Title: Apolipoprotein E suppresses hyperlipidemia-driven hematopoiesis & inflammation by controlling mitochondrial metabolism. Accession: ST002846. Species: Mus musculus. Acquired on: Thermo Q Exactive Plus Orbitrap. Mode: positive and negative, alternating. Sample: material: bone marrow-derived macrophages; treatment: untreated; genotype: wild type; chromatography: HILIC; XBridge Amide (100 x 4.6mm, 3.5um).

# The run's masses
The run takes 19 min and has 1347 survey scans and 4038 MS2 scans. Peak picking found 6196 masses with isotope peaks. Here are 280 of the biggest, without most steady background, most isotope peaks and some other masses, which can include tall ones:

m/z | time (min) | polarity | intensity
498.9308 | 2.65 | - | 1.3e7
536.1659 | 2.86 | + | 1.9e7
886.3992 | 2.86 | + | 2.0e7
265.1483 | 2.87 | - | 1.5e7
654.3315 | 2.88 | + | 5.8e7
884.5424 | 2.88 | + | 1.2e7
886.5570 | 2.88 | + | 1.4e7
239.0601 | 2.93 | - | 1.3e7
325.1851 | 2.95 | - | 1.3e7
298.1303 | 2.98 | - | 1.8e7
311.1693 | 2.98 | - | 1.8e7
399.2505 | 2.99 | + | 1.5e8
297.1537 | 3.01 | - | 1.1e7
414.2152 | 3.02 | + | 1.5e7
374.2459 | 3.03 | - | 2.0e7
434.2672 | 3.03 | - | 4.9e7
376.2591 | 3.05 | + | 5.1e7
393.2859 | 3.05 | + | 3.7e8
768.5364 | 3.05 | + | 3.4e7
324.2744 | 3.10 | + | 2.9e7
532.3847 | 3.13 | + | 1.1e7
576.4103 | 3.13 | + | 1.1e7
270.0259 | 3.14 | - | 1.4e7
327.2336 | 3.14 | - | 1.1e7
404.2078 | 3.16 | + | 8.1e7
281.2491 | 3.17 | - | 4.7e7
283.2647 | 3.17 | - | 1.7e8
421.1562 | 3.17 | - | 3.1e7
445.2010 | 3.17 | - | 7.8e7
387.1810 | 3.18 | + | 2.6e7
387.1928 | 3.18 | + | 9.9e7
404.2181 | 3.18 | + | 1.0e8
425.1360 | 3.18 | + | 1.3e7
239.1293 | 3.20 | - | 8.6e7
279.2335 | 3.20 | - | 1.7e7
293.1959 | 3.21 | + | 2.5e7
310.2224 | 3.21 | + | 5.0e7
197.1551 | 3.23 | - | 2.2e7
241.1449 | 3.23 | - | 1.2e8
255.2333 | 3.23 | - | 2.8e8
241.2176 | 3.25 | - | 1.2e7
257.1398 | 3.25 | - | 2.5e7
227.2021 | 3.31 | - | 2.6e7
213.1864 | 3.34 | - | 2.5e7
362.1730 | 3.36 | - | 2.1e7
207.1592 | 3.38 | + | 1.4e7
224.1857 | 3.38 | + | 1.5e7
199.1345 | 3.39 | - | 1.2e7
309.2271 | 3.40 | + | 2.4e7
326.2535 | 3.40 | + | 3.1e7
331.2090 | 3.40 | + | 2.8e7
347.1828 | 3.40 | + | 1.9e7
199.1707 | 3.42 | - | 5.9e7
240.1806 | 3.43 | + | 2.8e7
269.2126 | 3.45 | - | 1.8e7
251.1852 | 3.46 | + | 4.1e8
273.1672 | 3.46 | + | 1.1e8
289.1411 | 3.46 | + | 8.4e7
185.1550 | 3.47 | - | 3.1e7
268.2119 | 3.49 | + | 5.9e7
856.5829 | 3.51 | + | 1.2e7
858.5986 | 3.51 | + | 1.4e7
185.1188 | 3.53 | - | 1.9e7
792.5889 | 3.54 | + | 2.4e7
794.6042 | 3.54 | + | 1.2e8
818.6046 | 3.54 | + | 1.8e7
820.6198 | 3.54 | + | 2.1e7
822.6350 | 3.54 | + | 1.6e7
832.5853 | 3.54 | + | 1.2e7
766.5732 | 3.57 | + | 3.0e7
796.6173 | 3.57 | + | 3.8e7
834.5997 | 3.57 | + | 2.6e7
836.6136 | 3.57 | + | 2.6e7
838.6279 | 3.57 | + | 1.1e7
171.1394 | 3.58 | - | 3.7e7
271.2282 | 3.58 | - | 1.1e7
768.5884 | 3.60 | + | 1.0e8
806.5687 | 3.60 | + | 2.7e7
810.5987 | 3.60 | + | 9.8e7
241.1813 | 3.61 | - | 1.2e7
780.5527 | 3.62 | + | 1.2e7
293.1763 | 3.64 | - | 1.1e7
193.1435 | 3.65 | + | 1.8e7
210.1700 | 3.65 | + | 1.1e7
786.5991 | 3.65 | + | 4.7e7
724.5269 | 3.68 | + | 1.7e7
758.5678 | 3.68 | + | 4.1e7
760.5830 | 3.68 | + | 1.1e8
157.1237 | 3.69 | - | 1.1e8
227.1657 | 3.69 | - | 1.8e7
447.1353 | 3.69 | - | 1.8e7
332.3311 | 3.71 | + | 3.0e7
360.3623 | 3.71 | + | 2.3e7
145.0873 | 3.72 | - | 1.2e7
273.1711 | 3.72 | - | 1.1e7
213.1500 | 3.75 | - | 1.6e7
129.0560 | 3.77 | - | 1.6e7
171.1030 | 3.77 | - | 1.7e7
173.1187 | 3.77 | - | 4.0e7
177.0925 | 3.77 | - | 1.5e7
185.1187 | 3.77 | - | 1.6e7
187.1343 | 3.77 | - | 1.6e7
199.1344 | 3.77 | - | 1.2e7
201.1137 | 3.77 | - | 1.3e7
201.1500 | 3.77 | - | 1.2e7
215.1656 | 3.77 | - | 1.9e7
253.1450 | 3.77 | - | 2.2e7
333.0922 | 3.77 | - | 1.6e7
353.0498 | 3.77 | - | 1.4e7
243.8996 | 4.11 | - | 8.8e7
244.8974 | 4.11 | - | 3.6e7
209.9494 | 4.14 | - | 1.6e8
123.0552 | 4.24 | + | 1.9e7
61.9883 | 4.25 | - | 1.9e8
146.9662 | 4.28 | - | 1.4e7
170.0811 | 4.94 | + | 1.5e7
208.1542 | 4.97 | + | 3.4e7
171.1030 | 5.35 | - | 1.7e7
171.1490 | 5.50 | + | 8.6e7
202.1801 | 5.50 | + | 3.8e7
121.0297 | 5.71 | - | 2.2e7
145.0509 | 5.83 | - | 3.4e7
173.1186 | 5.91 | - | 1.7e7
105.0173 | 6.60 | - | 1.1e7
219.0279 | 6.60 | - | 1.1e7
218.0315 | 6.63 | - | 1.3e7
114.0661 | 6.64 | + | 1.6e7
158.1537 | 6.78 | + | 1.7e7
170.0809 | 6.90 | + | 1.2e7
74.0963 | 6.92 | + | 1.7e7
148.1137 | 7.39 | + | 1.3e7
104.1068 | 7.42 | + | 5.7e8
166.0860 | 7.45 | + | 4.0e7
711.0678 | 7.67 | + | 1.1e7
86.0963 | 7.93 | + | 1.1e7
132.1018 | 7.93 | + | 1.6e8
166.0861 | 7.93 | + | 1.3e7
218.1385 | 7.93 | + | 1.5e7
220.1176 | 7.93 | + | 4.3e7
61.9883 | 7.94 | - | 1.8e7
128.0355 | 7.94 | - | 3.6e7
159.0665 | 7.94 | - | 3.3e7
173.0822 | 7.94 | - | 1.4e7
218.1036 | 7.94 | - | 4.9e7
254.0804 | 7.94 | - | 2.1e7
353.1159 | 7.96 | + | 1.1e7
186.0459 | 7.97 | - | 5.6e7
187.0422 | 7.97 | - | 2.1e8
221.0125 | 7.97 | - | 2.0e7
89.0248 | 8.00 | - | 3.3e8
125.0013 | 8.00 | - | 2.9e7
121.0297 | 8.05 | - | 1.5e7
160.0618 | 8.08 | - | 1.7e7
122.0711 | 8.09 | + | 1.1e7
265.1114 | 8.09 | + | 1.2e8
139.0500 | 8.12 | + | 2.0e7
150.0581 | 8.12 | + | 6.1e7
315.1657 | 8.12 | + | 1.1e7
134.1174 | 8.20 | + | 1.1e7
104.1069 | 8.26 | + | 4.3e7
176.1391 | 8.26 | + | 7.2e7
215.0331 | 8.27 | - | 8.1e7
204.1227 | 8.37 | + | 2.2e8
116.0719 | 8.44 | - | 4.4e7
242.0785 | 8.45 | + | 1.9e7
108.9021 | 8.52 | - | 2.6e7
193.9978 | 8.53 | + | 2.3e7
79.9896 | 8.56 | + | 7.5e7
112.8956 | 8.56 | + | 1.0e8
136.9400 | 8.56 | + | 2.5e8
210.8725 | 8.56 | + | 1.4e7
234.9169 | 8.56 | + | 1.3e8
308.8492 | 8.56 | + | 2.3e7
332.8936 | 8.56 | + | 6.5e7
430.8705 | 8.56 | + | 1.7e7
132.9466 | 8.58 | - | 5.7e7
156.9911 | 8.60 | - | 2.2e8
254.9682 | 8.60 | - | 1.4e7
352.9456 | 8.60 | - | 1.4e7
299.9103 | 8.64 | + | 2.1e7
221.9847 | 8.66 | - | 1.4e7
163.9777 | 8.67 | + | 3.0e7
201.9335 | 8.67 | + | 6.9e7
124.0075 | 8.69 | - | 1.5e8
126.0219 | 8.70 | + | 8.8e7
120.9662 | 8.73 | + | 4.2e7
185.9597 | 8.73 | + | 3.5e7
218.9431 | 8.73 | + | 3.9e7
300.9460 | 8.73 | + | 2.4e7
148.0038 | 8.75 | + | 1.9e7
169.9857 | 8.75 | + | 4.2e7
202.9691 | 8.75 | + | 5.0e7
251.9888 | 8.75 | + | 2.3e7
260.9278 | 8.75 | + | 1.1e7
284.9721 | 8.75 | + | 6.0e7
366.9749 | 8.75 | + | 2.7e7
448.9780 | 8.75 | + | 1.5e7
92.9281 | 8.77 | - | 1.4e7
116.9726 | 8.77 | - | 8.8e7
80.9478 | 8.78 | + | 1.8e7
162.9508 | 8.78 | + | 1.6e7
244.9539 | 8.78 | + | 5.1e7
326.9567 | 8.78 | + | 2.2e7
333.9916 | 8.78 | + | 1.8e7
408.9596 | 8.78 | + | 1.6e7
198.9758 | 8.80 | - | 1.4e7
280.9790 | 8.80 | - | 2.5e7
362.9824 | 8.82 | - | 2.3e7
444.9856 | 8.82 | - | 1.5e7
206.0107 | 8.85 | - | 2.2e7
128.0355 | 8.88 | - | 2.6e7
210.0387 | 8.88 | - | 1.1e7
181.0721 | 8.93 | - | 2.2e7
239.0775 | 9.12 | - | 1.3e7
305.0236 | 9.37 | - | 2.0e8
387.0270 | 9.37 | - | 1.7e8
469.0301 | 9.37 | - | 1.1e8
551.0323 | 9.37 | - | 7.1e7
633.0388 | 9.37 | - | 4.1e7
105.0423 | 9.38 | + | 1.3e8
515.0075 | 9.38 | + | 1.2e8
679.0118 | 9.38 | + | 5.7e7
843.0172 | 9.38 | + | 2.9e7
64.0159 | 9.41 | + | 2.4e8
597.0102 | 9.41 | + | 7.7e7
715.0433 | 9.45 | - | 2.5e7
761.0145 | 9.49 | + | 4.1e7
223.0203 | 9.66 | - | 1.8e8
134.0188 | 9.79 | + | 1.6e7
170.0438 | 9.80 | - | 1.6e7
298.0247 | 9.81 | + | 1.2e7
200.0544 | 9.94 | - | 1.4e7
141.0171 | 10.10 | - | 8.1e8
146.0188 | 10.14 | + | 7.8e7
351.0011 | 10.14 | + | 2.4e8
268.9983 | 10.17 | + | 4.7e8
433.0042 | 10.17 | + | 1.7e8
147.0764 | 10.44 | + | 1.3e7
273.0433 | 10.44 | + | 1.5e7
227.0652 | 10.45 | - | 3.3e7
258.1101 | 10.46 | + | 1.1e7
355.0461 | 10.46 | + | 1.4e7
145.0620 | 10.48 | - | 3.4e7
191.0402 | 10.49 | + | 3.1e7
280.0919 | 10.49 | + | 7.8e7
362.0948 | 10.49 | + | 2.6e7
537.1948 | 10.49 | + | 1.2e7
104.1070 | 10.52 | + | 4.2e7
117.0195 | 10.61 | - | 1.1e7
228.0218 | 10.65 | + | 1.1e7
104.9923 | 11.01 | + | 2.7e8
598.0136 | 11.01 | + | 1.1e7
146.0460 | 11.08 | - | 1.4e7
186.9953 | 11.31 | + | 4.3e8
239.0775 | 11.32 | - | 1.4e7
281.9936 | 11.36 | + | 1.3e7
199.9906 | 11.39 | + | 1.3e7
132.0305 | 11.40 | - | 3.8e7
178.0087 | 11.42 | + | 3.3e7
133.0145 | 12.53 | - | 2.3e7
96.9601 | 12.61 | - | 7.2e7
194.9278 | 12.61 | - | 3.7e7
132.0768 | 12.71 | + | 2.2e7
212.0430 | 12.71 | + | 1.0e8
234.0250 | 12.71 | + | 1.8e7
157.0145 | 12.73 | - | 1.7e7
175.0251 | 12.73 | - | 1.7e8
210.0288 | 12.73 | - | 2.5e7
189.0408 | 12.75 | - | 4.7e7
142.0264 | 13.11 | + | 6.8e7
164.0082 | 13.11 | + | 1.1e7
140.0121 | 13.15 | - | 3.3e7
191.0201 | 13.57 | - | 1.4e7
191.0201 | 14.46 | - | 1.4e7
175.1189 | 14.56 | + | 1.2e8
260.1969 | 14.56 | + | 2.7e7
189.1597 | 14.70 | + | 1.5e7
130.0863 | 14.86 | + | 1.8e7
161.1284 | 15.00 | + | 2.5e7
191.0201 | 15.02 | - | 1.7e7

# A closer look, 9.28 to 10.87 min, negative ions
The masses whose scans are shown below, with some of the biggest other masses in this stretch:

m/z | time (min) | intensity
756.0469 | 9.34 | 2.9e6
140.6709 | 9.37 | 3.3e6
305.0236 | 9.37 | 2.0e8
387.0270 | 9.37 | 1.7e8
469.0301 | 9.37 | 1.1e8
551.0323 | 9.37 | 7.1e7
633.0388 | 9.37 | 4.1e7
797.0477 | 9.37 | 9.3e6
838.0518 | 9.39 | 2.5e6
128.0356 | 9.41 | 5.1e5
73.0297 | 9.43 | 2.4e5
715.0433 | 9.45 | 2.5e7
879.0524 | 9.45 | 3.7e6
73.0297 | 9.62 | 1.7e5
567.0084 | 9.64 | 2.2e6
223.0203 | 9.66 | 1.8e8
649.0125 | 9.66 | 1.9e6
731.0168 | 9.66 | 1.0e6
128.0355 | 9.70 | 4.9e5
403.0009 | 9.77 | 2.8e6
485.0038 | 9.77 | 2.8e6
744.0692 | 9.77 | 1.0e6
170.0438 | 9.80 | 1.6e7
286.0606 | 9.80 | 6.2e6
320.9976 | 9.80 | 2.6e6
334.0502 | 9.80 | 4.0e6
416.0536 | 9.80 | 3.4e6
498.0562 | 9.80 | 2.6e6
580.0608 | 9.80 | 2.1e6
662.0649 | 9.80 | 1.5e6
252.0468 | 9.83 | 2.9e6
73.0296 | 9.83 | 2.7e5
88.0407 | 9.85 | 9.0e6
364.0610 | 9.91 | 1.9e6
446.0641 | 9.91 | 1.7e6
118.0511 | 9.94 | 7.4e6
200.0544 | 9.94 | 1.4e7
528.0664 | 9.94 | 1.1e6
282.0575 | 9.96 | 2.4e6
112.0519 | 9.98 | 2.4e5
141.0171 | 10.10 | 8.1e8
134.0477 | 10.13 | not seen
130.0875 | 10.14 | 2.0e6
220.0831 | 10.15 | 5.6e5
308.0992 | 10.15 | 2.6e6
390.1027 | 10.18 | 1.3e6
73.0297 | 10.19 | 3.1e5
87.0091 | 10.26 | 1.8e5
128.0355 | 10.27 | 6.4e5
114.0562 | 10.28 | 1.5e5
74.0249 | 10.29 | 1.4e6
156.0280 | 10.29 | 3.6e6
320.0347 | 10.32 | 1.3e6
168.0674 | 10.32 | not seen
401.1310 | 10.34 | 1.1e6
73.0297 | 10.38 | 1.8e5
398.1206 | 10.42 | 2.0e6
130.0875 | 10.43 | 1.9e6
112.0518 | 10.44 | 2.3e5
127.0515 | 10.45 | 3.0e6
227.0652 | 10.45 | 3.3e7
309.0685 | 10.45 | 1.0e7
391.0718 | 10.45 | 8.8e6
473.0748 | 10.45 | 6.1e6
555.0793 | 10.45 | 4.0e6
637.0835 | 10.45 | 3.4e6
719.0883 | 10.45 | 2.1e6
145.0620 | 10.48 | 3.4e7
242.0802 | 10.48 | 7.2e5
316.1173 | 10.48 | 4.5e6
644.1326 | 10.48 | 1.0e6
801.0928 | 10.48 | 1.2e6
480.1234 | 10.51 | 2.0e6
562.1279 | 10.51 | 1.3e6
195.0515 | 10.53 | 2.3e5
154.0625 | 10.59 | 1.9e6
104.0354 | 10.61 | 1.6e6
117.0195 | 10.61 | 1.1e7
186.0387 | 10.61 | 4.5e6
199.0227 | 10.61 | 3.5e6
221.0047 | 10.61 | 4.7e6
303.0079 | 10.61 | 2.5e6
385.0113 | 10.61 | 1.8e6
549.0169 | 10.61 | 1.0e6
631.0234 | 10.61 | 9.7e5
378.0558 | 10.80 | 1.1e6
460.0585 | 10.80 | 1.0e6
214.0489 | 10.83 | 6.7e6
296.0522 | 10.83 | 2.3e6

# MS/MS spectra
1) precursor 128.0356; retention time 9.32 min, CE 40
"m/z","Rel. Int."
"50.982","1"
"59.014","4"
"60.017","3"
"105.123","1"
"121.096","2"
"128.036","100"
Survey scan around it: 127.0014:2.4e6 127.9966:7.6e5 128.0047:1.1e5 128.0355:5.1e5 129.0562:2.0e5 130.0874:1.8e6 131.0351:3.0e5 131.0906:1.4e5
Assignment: The ion is C5H6NO3-. The spectrum may be mixed.

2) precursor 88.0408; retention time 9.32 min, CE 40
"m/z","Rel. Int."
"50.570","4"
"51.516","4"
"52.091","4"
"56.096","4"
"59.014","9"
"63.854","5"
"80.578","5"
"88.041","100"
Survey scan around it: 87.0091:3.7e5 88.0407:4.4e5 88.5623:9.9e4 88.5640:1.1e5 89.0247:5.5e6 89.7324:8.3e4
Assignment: The ion is C3H6NO2-. This scan alone may not settle the call.

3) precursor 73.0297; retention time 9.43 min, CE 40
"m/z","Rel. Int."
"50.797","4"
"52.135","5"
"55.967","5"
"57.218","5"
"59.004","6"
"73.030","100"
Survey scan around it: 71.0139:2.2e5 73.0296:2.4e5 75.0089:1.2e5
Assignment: Tentative composition C3H5O2-. This scan alone may not settle the call.

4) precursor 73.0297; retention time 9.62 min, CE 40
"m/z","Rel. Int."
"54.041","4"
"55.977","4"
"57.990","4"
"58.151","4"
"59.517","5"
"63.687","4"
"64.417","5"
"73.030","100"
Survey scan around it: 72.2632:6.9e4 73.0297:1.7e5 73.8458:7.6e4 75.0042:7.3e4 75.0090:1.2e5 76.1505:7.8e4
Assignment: Likely formula C3H6O2 ([M-H]-, ion C3H5O2-).

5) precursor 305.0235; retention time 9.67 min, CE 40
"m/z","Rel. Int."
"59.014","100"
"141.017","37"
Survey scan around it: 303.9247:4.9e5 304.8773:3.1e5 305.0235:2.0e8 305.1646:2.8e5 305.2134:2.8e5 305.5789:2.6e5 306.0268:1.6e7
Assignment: Likely salt cluster ion: C8H12O8Na3-.

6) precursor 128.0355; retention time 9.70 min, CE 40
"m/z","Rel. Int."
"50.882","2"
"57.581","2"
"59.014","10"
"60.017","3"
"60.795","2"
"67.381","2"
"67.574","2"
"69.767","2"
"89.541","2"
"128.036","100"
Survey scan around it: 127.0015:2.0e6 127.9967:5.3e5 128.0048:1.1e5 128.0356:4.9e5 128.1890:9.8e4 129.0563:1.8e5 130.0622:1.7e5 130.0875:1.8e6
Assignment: The ion is C5H6NO3-. The spectrum may be mixed.

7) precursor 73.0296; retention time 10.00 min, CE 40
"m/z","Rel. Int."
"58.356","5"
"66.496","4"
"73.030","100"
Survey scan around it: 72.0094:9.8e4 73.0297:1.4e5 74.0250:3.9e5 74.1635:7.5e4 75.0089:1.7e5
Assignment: The ion is C3H5O2-. Possibly formed in the source.

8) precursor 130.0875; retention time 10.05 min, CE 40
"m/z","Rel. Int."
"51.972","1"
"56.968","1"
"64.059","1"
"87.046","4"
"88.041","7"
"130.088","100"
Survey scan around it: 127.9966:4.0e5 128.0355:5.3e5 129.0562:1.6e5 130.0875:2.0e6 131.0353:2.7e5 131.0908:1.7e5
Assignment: Likely formula C6H13NO2 ([M-H]-, ion C6H12NO2-).
Chance of each structure for C6H13NO2 [M-H]-: 2-[methyl(propan-2-yl)amino]acetic acid, CC(C)N(C)CC(=O)O, p=0.11; ethyl(propan-2-yl)carbamic acid, CCN(C(=O)O)C(C)C, p=0.05; 2-(propylamino)propanoic acid, CCCNC(C)C(=O)O, p=0.05; something else, p=0.79
Annotated peaks: 130.088 C6H12NO2- precursor; 88.041 C3H6NO2- loss of C3H6; 87.046 C4H7O2- loss of C2H5N

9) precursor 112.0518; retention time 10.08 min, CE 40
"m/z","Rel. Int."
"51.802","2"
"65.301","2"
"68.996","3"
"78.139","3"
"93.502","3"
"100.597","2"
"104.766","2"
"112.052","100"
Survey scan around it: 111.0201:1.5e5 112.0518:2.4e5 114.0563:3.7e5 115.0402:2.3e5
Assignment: The ion is C4H6N3O-. This scan alone may not settle the call.

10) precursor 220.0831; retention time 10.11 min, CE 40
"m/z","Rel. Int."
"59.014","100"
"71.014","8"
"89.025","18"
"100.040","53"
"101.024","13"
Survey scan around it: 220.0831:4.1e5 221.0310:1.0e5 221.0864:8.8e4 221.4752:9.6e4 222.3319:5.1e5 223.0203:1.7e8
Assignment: [M-H]- of N-acetylglucosamine (C8H15NO6); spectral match. CC(=O)NC1C(O)OC(CO)C(O)C1O Ambiguous: N-Acetyl-D-Mannosamine (CC(=O)NC(C=O)C(O)C(O)C(O)CO) fits too.
Annotated peaks: 101.024 C4H5O3-; 100.040 C4H6NO2-; 89.025 C3H5O3-; 71.014 C3H3O2-; 59.014 C2H3O2-

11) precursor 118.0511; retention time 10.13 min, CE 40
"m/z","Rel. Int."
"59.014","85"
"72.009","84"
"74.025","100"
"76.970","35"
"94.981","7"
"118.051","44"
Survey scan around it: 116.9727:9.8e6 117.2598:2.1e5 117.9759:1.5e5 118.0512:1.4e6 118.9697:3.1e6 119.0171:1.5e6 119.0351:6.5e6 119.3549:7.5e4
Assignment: Likely threonine, CC(O)C(N)C(=O)O (C4H9NO3, [M-H]-).
Chance of each structure for C4H9NO3 [M-H]-: threonine, CC(O)C(N)C(=O)O, p=0.72; 2,3-dihydroxybutanamide, CC(O)C(O)C(N)=O, p=0.16; something else, p=0.12
Annotated peaks: 118.051 C4H8NO3- precursor; 74.025 C2H4NO2- glycinate; 72.009 C2H2NO2- loss of C2H6O; 59.014 C2H3O2- acetate or sugar cross-ring ion

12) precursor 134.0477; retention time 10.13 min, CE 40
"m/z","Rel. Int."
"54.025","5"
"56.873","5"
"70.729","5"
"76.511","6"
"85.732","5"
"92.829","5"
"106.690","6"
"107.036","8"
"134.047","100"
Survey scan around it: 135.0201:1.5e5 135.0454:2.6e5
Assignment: The ion is C5H4N5-. This scan alone may not settle the call.

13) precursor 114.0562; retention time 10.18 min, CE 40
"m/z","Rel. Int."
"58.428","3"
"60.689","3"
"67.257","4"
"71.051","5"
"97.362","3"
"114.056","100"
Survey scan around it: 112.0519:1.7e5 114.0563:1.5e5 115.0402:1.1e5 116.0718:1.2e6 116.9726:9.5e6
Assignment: The ion is C5H8NO2-. This scan alone may not settle the call.

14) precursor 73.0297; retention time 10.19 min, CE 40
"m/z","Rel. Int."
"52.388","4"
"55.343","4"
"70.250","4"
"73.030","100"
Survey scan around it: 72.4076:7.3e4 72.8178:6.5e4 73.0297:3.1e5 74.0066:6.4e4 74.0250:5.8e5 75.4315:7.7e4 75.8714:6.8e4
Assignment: The ion is C3H5O2-. Possibly formed in the source.

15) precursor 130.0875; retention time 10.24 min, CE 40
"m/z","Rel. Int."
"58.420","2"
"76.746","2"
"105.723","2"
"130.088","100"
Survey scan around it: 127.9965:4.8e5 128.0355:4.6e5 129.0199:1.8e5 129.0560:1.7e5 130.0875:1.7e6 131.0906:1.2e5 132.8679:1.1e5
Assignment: The ion is C6H12NO2-. This scan alone may not settle the call.

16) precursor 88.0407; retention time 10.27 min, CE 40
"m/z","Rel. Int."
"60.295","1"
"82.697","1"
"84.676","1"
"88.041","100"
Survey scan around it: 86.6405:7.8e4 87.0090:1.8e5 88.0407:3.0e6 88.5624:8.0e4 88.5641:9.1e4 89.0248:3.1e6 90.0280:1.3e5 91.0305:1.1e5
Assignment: The ion is C3H6NO2-. This scan alone may not settle the call.

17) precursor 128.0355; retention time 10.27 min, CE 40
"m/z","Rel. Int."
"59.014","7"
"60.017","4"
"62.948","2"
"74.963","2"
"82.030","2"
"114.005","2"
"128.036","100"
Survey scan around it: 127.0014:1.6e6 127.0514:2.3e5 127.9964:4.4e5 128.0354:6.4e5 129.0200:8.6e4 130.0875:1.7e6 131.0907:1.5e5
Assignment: Tentative composition C5H6NO3-.

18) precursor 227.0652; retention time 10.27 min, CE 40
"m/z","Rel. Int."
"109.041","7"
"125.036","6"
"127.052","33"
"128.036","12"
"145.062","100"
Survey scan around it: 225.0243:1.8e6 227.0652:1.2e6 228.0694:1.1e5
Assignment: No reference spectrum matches. No formula scored well. Low-mass fragments fit 145.062 C5H9N2O3-, 128.036 C5H6NO3-, 127.052 C5H7N2O2-.

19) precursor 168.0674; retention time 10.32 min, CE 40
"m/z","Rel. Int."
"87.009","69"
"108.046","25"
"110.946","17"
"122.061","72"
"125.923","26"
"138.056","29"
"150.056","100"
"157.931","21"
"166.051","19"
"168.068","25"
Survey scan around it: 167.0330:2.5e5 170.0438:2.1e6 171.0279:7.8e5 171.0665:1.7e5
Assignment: The ion is C8H10NO3-.
Annotated peaks: 168.068 C8H10NO3- precursor; 150.056 C8H8NO2- loss of H2O; 138.056 C7H8NO2- loss of CH2O; 122.061 C7H8NO- loss of CH2O2; 108.046 C6H6NO- loss of C2H4O2; 87.009 C3H3O3- loss of C5H7N

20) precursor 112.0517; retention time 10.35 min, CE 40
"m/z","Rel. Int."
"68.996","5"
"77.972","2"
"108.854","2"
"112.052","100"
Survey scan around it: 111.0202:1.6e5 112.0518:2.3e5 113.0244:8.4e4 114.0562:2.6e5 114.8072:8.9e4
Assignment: The ion is C4H6N3O-.

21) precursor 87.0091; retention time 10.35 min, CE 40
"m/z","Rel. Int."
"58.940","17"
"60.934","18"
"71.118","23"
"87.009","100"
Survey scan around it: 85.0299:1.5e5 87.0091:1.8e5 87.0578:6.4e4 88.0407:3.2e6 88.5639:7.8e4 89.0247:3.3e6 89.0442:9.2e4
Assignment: Tentative composition C3H3O3-. Possibly formed in the source.

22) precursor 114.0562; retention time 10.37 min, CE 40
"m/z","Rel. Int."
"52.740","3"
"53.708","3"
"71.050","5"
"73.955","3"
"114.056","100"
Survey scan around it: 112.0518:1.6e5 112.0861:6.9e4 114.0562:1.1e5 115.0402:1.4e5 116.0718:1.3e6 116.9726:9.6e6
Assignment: The ion is C5H8NO2-. This scan alone may not settle the call.

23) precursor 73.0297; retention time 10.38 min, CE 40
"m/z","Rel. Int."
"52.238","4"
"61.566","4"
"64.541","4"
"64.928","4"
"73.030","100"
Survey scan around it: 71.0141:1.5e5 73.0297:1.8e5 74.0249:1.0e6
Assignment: Tentative composition C3H5O2-. Possibly formed in the source.

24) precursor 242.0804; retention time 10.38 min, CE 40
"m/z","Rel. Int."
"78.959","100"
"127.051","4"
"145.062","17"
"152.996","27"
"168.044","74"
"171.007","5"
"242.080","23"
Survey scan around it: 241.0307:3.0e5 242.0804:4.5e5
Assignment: The ion is C7H17NO6P-.
Annotated peaks: 242.080 C7H17NO6P- precursor; 171.007 C3H8O6P- loss of C4H9N; 168.044 C4H11NO4P- loss of C3H6O2; 152.996 C3H6O5P- loss of C4H11NO; 78.959 O3P-

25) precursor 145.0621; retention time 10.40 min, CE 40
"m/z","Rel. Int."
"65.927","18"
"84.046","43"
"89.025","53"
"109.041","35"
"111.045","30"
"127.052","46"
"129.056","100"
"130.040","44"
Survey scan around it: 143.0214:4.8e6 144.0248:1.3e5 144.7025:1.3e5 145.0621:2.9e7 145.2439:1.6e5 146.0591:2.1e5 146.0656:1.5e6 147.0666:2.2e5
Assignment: The ion is C5H9N2O3-. Some main peaks are unassigned, so the spectrum may be mixed.

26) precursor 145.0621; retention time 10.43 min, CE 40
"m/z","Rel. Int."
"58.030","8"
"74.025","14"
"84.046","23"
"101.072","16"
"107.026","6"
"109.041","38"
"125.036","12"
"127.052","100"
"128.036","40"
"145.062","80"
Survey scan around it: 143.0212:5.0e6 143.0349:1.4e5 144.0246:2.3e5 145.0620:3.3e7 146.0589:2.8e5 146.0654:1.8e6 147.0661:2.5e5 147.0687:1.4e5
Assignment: Glutamine, C5H10N2O3, [M-H]-, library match (level 2). SMILES O=C(O)C(N)CCC(=N)O The spectrum does not separate it from Ala-gly (CC(N)C(=O)NCC(=O)O).
Annotated peaks: 145.062 C5H9N2O3- precursor; 128.036 C5H6NO3- loss of NH3; 127.052 C5H7N2O2- loss of H2O; 109.041 C5H5N2O- loss of 2 H2O; 101.072 C4H9N2O- loss of CO2; 84.046 C4H6NO- loss of CH3NO2; 74.025 C2H4NO2- loss of C3H5NO; 58.030 C2H4NO- loss of C3H5NO2

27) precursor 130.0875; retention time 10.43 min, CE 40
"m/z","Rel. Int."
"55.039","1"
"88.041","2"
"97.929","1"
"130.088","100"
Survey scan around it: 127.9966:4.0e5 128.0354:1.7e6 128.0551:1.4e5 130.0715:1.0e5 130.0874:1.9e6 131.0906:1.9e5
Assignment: Likely formula C6H13NO2 ([M-H]-, ion C6H12NO2-).

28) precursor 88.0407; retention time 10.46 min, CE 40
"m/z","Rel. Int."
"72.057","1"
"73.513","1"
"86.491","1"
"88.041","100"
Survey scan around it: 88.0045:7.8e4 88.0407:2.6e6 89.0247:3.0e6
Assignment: The ion is C3H6NO2-. This scan alone may not settle the call.

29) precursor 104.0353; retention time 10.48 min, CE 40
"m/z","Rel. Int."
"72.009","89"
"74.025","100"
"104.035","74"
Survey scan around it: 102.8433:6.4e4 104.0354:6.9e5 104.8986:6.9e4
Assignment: Likely SERINE, NC(CO)C(=O)O (C3H7NO3, [M-H]-).
Chance of each structure for C3H7NO3 [M-H]-: SERINE, NC(CO)C(=O)O, p=0.89; something else, p=0.11
Annotated peaks: 104.035 C3H6NO3- precursor; 74.025 C2H4NO2- glycinate; 72.009 C2H2NO2- loss of CH4O

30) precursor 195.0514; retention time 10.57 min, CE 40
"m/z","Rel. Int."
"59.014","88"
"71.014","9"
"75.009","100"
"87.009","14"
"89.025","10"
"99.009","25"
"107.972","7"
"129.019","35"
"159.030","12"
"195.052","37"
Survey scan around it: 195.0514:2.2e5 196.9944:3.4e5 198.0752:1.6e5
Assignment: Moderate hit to Gluconic acid, O=C(O)C(O)C(O)C(O)C(O)CO; C6H12O7 as [M-H]-. The formula is firmer than the structure. Isomers are not excluded.
Annotated peaks: 195.052 C6H11O7- precursor; 159.030 C6H7O5- loss of 2 H2O; 129.019 C5H5O4-; 99.009 C4H3O3-; 89.025 C3H5O3-; 87.009 C3H3O3-; 75.009 C2H3O3-; 71.014 C3H3O2-; 59.014 C2H3O2-

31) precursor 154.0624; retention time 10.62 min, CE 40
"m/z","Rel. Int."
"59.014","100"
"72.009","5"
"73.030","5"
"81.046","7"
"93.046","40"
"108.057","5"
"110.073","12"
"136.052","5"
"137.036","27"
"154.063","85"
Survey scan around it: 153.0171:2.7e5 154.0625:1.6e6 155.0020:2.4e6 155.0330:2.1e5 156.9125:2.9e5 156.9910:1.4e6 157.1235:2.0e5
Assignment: The ion is C6H8N3O2-.
Annotated peaks: 154.063 C6H8N3O2- precursor; 137.036 C6H5N2O2- loss of NH3; 136.052 C6H6N3O- loss of H2O; 110.073 C5H8N3- loss of CO2; 108.057 C5H6N3- loss of CH2O2; 93.046 C5H5N2- loss of CH3NO2; 81.046 C4H5N2- loss of C2H3NO2; 73.030 C3H5O2- loss of C3H3N3; 72.009 C2H2NO2- loss of C4H6N2; 59.014 C2H3O2- loss of C4H5N3

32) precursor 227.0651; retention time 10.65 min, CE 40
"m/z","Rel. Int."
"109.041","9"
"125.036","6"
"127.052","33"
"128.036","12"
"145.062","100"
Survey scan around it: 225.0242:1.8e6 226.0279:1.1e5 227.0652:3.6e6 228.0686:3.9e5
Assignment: This mass peaks at the same time as that of scan 26, and together they fit one molecule, C5H10N2O3, as [M-H]- there and [M-H+CH3COONa]- here. Without that clue: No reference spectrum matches. No formula scored well. Low-mass fragments fit 145.062 C5H9N2O3-, 128.036 C5H6NO3-, 127.052 C5H7N2O2-.

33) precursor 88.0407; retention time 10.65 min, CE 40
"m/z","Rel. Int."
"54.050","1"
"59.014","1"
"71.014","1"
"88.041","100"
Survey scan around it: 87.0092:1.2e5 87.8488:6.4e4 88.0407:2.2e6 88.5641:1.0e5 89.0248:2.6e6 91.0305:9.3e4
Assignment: The ion is C3H6NO2-.
Annotated peaks: 88.041 C3H6NO2- precursor; 71.014 C3H3O2- loss of NH3; 59.014 C2H3O2- loss of CH3N

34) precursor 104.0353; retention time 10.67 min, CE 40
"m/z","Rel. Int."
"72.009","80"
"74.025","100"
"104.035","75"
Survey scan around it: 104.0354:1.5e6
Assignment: Likely formula C3H7NO3 ([M-H]-, ion C3H6NO3-).
Chance of each structure for C3H7NO3 [M-H]-: SERINE, NC(CO)C(=O)O, p=0.48; 2,3-dihydroxypropanamide, NC(=O)C(O)CO, p=0.14; something else, p=0.38
Annotated peaks: 104.035 C3H6NO3- precursor; 74.025 C2H4NO2- loss of CH2O; 72.009 C2H2NO2- loss of CH4O

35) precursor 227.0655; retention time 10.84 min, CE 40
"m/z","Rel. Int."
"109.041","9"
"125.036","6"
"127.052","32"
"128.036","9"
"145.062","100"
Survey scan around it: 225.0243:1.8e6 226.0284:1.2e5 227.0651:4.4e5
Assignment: This mass peaks at the same time as that of scan 26, and the two masses fit one molecule, C5H10N2O3, as [M-H]- there and [M-H+CH3COONa]- here. Without that clue: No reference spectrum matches. No formula scored well. Low-mass fragments fit 145.062 C5H9N2O3-, 128.036 C5H6NO3-, 127.052 C5H7N2O2-.

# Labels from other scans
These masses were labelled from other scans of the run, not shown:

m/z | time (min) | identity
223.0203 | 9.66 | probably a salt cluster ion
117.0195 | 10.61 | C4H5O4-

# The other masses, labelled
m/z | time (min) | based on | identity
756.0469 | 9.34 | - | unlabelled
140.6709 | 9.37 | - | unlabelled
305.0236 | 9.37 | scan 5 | probably a salt cluster ion
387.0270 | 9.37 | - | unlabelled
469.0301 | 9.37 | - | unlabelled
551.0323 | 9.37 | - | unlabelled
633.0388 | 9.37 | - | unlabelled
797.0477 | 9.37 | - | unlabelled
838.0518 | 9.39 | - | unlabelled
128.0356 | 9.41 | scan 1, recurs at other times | probably C5H6NO3- (the spectrum may be mixed) (perhaps background, or a peak's tail)
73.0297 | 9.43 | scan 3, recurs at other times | tentatively C3H5O2- (perhaps background, or a peak's tail)
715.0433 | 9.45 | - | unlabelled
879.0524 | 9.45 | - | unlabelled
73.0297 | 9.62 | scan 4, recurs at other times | probably C3H6O2 [M-H]- (perhaps background, or a peak's tail)
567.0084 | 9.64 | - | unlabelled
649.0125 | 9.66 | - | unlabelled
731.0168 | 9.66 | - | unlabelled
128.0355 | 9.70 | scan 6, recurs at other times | probably C5H6NO3- (the spectrum may be mixed) (perhaps background, or a peak's tail)
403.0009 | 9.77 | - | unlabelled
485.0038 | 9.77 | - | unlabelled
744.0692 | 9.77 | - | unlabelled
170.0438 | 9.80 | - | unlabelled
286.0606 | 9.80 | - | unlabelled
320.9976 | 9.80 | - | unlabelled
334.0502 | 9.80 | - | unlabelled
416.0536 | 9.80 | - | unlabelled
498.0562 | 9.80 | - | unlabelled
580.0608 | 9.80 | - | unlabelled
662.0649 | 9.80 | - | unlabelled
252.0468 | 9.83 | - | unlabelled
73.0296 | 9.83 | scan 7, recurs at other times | probably C3H5O2- (perhaps background, or a peak's tail)
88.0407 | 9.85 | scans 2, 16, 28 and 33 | probably C3H6NO2-
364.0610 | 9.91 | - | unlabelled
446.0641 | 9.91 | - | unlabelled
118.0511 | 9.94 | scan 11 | likely threonine, C4H9NO3 [M-H]-
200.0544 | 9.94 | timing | probably [M-H+CH3COONa]- of the molecule that gives 118.0511 (likely threonine)
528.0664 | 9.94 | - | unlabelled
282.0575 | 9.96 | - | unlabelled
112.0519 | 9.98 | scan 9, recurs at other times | probably C4H6N3O- (perhaps background, or a peak's tail)
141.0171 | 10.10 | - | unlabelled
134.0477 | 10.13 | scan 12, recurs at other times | probably C5H4N5- (not in the survey scan, so doubtful) (perhaps background, or a peak's tail)
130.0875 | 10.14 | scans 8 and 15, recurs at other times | probably C6H13NO2 [M-H]- (perhaps background, or a peak's tail)
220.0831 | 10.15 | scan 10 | putatively N-acetylglucosamine or an isomer, C8H15NO6 [M-H]-
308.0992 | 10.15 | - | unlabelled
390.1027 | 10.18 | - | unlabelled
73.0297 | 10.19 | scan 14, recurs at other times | probably C3H5O2- (perhaps background, or a peak's tail)
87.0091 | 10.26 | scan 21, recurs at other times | tentatively C3H3O3- (perhaps background, or a peak's tail)
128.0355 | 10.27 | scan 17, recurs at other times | tentatively C5H6NO3- (perhaps background, or a peak's tail)
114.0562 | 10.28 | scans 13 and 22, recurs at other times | probably C5H8NO2- (perhaps background, or a peak's tail)
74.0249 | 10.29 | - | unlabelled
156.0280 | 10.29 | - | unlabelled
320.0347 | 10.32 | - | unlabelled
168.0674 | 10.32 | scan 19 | C8H10NO3- (not in the survey scan, so doubtful)
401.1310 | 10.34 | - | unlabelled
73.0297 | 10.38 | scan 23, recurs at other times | tentatively C3H5O2- (perhaps background, or a peak's tail)
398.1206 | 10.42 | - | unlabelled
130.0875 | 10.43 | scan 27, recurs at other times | probably C6H13NO2 [M-H]- (perhaps background, or a peak's tail)
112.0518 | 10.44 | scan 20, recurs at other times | probably C4H6N3O- (perhaps background, or a peak's tail)
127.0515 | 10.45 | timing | probably [M-H-H2O]- of the molecule that gives 145.0620 (putatively Glutamine or an isomer)
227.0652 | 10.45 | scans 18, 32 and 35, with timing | probably [M-H+CH3COONa]- of the molecule that gives 145.0620 (putatively Glutamine or an isomer)
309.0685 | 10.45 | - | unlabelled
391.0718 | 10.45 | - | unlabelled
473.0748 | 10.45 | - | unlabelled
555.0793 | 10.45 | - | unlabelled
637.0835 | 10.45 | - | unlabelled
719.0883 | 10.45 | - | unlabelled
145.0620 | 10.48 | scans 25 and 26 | putatively Glutamine or an isomer, C5H10N2O3 [M-H]-
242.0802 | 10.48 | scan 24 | C7H17NO6P-
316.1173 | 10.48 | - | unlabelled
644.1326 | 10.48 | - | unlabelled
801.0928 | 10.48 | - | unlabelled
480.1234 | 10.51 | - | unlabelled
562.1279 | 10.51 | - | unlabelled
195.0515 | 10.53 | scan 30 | tentatively Gluconic acid or an isomer, C6H12O7 [M-H]-
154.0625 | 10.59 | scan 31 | C6H8N3O2-
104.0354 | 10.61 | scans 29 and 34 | likely SERINE, C3H7NO3 [M-H]-
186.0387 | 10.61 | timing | probably [M-H+CH3COONa]- of the molecule that gives 104.0354 (likely SERINE)
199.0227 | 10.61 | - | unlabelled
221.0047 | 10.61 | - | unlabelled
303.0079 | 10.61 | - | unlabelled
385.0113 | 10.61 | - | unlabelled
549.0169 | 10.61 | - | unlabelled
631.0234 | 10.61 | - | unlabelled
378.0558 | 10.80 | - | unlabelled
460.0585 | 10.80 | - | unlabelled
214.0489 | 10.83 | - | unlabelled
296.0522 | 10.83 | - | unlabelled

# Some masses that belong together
- At 9.94 min, 2 masses probably come from one molecule, likely threonine (C4H9NO3): 118.0511 [M-H]- and 200.0544 [M-H+CH3COONa]-.
- At 10.48 min, 3 masses probably come from one molecule, putatively Glutamine or an isomer (C5H10N2O3): 145.0620 [M-H]-, 227.0652 [M-H+CH3COONa]- and 127.0515 [M-H-H2O]-.
- At 10.61 min, 2 masses probably come from one molecule, likely SERINE (C3H7NO3): 104.0354 [M-H]- and 186.0387 [M-H+CH3COONa]-.